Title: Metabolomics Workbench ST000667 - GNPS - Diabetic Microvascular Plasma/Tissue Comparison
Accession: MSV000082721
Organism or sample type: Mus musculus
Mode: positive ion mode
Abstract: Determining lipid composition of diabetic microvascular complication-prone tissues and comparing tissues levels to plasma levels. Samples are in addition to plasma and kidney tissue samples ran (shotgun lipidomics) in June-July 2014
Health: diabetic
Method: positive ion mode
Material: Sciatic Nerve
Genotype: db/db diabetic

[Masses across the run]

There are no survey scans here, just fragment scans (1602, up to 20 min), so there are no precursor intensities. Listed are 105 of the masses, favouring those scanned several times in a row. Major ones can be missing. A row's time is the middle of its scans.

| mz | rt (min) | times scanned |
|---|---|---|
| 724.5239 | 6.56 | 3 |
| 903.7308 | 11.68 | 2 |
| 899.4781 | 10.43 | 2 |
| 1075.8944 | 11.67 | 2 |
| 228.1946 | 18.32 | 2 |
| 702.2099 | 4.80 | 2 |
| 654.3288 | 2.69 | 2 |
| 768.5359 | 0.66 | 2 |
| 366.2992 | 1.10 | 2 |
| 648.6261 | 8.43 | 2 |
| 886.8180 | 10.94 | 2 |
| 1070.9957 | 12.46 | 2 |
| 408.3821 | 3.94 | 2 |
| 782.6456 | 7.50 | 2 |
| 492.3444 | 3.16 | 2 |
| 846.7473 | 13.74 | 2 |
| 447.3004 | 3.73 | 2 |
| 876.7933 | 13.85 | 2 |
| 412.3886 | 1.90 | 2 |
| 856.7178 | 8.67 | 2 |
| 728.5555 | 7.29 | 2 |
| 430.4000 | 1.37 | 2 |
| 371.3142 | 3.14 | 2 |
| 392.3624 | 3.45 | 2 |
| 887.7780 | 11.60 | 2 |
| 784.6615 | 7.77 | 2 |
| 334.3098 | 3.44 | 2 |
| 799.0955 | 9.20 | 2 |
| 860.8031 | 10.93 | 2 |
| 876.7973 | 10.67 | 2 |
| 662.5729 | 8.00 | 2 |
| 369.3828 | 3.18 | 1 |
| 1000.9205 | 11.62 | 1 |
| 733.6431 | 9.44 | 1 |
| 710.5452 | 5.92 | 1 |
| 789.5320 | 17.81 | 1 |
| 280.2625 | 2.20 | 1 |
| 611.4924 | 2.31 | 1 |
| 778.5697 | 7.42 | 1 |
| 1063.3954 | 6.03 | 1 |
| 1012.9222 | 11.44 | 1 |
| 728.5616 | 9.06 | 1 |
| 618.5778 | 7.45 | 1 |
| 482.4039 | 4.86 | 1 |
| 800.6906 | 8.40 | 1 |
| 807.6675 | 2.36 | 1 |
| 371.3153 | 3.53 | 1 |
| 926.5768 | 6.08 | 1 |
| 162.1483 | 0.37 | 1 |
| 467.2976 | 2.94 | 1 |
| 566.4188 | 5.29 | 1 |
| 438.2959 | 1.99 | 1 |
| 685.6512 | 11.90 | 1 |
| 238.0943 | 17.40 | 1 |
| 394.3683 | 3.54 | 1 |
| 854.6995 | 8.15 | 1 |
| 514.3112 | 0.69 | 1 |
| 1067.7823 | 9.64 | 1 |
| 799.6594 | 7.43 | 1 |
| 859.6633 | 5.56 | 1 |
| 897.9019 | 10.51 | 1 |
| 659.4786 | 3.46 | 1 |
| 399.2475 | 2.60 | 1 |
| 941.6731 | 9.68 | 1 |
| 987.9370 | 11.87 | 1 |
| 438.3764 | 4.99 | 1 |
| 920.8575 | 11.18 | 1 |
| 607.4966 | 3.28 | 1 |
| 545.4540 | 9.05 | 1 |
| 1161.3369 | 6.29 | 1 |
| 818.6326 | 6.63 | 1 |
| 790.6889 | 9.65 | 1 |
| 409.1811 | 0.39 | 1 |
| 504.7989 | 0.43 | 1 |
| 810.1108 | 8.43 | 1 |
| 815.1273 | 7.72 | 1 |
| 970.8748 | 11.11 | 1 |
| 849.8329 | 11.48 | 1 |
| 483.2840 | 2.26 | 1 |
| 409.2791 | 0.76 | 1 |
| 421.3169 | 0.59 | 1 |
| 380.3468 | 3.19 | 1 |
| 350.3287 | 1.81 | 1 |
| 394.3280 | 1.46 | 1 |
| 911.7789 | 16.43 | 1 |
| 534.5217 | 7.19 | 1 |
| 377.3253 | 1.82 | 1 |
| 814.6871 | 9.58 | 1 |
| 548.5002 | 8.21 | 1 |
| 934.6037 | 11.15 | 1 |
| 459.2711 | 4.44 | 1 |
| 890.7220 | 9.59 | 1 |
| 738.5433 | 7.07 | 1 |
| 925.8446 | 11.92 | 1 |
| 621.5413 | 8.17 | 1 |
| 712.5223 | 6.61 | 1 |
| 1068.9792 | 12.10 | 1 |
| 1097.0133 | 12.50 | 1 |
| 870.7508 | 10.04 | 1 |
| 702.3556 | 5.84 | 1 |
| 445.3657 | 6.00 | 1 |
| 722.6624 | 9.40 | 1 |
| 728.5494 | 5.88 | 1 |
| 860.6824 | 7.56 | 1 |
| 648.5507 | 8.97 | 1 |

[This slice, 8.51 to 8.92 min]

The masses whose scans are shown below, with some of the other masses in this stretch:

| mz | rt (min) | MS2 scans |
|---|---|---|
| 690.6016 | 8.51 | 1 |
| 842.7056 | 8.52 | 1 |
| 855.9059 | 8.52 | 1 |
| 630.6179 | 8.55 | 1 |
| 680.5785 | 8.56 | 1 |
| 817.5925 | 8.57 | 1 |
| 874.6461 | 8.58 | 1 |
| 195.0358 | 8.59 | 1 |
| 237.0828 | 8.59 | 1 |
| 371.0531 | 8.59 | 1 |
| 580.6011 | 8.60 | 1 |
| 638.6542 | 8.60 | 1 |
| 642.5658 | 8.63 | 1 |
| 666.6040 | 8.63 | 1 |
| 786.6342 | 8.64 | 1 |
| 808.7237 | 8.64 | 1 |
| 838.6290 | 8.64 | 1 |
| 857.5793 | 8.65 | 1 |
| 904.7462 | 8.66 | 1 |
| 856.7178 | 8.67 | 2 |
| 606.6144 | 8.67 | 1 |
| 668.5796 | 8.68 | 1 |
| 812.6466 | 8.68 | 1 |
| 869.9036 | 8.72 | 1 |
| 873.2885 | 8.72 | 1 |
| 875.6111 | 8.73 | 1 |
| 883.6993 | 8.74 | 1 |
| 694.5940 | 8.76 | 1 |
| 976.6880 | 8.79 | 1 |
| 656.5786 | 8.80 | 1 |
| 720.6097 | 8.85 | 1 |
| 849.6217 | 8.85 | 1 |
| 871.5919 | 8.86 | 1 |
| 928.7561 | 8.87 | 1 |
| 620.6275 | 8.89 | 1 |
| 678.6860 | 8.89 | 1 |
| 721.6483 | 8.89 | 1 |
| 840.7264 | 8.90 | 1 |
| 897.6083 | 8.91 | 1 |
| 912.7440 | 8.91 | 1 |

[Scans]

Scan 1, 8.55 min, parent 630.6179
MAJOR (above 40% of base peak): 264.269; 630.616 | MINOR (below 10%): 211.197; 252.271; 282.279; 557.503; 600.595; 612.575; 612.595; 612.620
Ion formula C42H80NO2+; adduct and structure open. Class: Sphingolipids.

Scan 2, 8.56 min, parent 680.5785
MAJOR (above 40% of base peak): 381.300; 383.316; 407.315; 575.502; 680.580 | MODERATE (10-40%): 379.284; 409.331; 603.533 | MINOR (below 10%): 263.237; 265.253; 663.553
Ion C41H78NO6+, likely [M+NH4]+ of C41H74O6; structure open.

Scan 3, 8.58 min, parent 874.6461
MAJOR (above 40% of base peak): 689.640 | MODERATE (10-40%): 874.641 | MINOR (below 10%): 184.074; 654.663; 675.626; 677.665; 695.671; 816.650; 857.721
Fragments are those of a phosphatidylserine. Mass fits PS 42:1, C48H92NO10P, as [M+H]+.

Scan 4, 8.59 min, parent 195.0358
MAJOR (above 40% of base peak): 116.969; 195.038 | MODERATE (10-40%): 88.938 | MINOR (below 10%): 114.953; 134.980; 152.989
Reads as inorganic or metal-containing ion.

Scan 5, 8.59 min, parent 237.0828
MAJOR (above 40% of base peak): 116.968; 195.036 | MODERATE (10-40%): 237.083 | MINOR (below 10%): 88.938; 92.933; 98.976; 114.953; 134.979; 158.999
Reads as inorganic or metal-containing ion.

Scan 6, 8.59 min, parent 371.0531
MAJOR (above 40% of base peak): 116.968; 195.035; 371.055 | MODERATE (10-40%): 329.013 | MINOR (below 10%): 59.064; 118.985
Reads as metal adduct ion.

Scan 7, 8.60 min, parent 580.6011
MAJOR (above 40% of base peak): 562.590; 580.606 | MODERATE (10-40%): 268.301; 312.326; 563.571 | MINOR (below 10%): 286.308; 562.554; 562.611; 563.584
Ion C38H78NO2+, likely [M+H]+ of C38H77NO2; structure open.
Possible structures for C38H77NO2 [M+H]+ (probability): N-(1-hydroxyoctadecan-2-yl)icosanamide, CCCCCCCCCCCCCCCCCCCC(=O)NC(CO)CCCCCCCCCCCCCCCC: 46% | N-[(2S,3R)-3-hydroxyoctadecan-2-yl]icosanamide, CCCCCCCCCCCCCCCCCCCC(=O)NC(C)C(O)CCCCCCCCCCCCCCC: 9% | not listed: 45%

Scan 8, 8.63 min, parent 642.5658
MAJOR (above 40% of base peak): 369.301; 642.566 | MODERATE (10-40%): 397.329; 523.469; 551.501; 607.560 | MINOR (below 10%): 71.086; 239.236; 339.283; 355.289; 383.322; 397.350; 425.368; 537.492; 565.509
Ion C38H76NO6+, likely [M+NH4]+ of C38H72O6; structure open. Class: Glycerolipids.

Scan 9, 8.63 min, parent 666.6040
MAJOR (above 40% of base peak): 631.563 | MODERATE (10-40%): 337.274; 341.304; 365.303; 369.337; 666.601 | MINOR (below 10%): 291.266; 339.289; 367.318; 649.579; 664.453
Ion C41H80NO5+, likely [M+NH4]+ of C41H76O5; structure open. Class: Glycerolipids.

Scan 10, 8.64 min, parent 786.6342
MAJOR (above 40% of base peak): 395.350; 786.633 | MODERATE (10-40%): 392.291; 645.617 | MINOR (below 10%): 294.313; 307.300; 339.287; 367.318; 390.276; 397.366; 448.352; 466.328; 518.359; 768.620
Ion C45H89NO7P+, likely [M+H]+ of C45H88NO7P; structure open. Class: Glycerophospholipids.

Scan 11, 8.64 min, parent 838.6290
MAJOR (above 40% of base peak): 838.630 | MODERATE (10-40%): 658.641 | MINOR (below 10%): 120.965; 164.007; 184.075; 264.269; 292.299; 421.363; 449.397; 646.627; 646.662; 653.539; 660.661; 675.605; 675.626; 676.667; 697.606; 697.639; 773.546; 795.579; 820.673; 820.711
Tentative composition C48H89NO8P+.

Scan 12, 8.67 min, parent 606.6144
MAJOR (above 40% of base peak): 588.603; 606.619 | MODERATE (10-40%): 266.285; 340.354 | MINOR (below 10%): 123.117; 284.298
Tentative composition C40H80NO2+. This ion alone may not settle the call.

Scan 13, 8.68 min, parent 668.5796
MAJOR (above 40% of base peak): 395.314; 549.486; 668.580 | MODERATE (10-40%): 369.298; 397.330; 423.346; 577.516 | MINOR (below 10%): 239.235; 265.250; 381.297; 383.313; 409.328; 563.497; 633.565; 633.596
Tentative composition C40H78NO6+.

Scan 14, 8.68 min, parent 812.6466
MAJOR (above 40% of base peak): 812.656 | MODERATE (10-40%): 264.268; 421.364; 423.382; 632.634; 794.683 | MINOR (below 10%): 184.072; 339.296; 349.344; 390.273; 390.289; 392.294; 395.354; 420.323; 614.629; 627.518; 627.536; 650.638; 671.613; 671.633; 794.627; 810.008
Precursor loses C2H8NO4P to 671.633. Ion formula C47H91NO7P+; adduct and structure open.

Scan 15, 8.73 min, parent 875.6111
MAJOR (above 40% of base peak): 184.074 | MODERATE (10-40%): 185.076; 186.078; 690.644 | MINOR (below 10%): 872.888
Ion C46H88N2O11P+, likely [M+NH4]+ of C46H84NO11P; structure open.
Possible structures for C46H84NO11P [M+NH4]+ (probability): CCC=CCC(O)C=CC1OC(O)CC(O)C1CC=CCCCC(=O)OC(COCCCCCCCCC=CCCCCCCCC)COP(=O)([O-])OCC[N+](C)(C)C: 7% | CCCCCCCCCCCCCCCCCC(=O)OCC(COP(=O)([O-])OCC[N+](C)(C)C)OC(=O)CCCC=CCC1C2CC(OO2)C1C=CC(O)CCCCC: 3% | not listed: 90%

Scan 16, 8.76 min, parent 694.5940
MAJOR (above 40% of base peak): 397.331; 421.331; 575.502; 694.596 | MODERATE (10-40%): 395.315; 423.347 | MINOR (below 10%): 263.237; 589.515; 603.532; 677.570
Ion C42H80NO6+, likely [M+NH4]+ of C42H76O6; structure open. Class: Glycerolipids.

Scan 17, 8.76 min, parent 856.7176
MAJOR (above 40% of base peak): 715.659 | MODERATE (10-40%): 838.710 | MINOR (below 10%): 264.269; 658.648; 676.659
Precursor loses H2O to 838.710. Likely the lipid HexCer 44:1;O3 (C50H97NO9, [M+H]+).

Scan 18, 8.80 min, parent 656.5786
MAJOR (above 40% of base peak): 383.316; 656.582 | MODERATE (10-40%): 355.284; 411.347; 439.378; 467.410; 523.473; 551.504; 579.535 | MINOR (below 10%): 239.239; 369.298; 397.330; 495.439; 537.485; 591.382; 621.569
Lipid: TG 36:0 (C39H74O6, [M+NH4]+).

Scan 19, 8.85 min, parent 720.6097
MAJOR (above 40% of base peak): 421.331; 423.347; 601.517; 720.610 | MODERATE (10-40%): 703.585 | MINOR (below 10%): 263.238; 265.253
Ion C44H82NO6+, likely [M+NH4]+ of C44H78O6; structure open. Class: Glycerolipids.

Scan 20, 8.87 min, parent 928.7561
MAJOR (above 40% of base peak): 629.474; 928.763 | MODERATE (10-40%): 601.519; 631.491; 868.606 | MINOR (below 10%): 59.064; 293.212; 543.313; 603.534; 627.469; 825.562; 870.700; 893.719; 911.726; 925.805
Ion formula C57H102NO8+; adduct and structure open.

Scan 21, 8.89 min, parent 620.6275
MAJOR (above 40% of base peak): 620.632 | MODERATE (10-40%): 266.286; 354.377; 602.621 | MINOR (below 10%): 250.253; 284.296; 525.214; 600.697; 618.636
Ion formula C41H82NO2+; adduct and structure open. Class: Sphingolipids.
Possible structures for C41H81NO2 [M+H]+ (probability): CCCCCCCCCCCCCC=CC(O)C(C)NC(=O)CCCCCCCCCCCCCCCCCCCCCC (in silico): 21% | not listed: 79%

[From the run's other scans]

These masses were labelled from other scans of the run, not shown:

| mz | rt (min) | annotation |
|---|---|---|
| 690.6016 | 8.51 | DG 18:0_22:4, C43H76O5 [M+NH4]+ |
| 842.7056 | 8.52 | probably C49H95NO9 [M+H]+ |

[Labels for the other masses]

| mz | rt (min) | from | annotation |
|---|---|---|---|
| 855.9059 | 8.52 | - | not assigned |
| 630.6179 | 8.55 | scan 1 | C42H80NO2+ |
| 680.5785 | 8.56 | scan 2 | probably C41H74O6 [M+NH4]+ |
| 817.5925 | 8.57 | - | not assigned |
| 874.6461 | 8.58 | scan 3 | PS 42:1, C48H92NO10P [M+H]+ |
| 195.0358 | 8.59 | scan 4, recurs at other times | probably an inorganic or metal-containing ion (perhaps background, or a peak's tail) |
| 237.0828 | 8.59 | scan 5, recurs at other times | probably an inorganic or metal-containing ion (perhaps background, or a peak's tail) |
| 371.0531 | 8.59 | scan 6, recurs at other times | probably a metal adduct ion (perhaps background, or a peak's tail) |
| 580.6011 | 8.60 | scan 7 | probably C38H77NO2 [M+H]+ |
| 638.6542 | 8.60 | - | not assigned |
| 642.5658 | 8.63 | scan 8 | probably C38H72O6 [M+NH4]+ |
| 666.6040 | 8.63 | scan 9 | probably C41H76O5 [M+NH4]+ |
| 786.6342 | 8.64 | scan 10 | probably C45H88NO7P [M+H]+ |
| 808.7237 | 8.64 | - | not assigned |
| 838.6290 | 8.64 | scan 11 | tentatively C48H89NO8P+ |
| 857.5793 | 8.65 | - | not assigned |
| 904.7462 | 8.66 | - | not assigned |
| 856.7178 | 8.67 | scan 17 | likely HexCer 44:1;O3, C50H97NO9 [M+H]+ |
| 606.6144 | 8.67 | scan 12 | tentatively C40H80NO2+ |
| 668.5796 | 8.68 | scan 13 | tentatively C40H78NO6+ |
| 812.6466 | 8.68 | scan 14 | probably C47H91NO7P+ |
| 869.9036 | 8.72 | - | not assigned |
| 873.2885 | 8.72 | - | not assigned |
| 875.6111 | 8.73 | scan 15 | probably C46H84NO11P [M+NH4]+ |
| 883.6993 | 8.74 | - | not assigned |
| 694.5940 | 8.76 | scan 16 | probably C42H76O6 [M+NH4]+ |
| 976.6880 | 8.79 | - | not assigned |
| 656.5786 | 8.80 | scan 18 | TG 36:0, C39H74O6 [M+NH4]+ |
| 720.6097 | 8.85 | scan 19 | probably C44H78O6 [M+NH4]+ |
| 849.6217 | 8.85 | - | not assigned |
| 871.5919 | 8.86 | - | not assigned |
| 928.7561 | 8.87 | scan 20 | probably C57H102NO8+ |
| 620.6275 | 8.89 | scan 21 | C41H82NO2+ |
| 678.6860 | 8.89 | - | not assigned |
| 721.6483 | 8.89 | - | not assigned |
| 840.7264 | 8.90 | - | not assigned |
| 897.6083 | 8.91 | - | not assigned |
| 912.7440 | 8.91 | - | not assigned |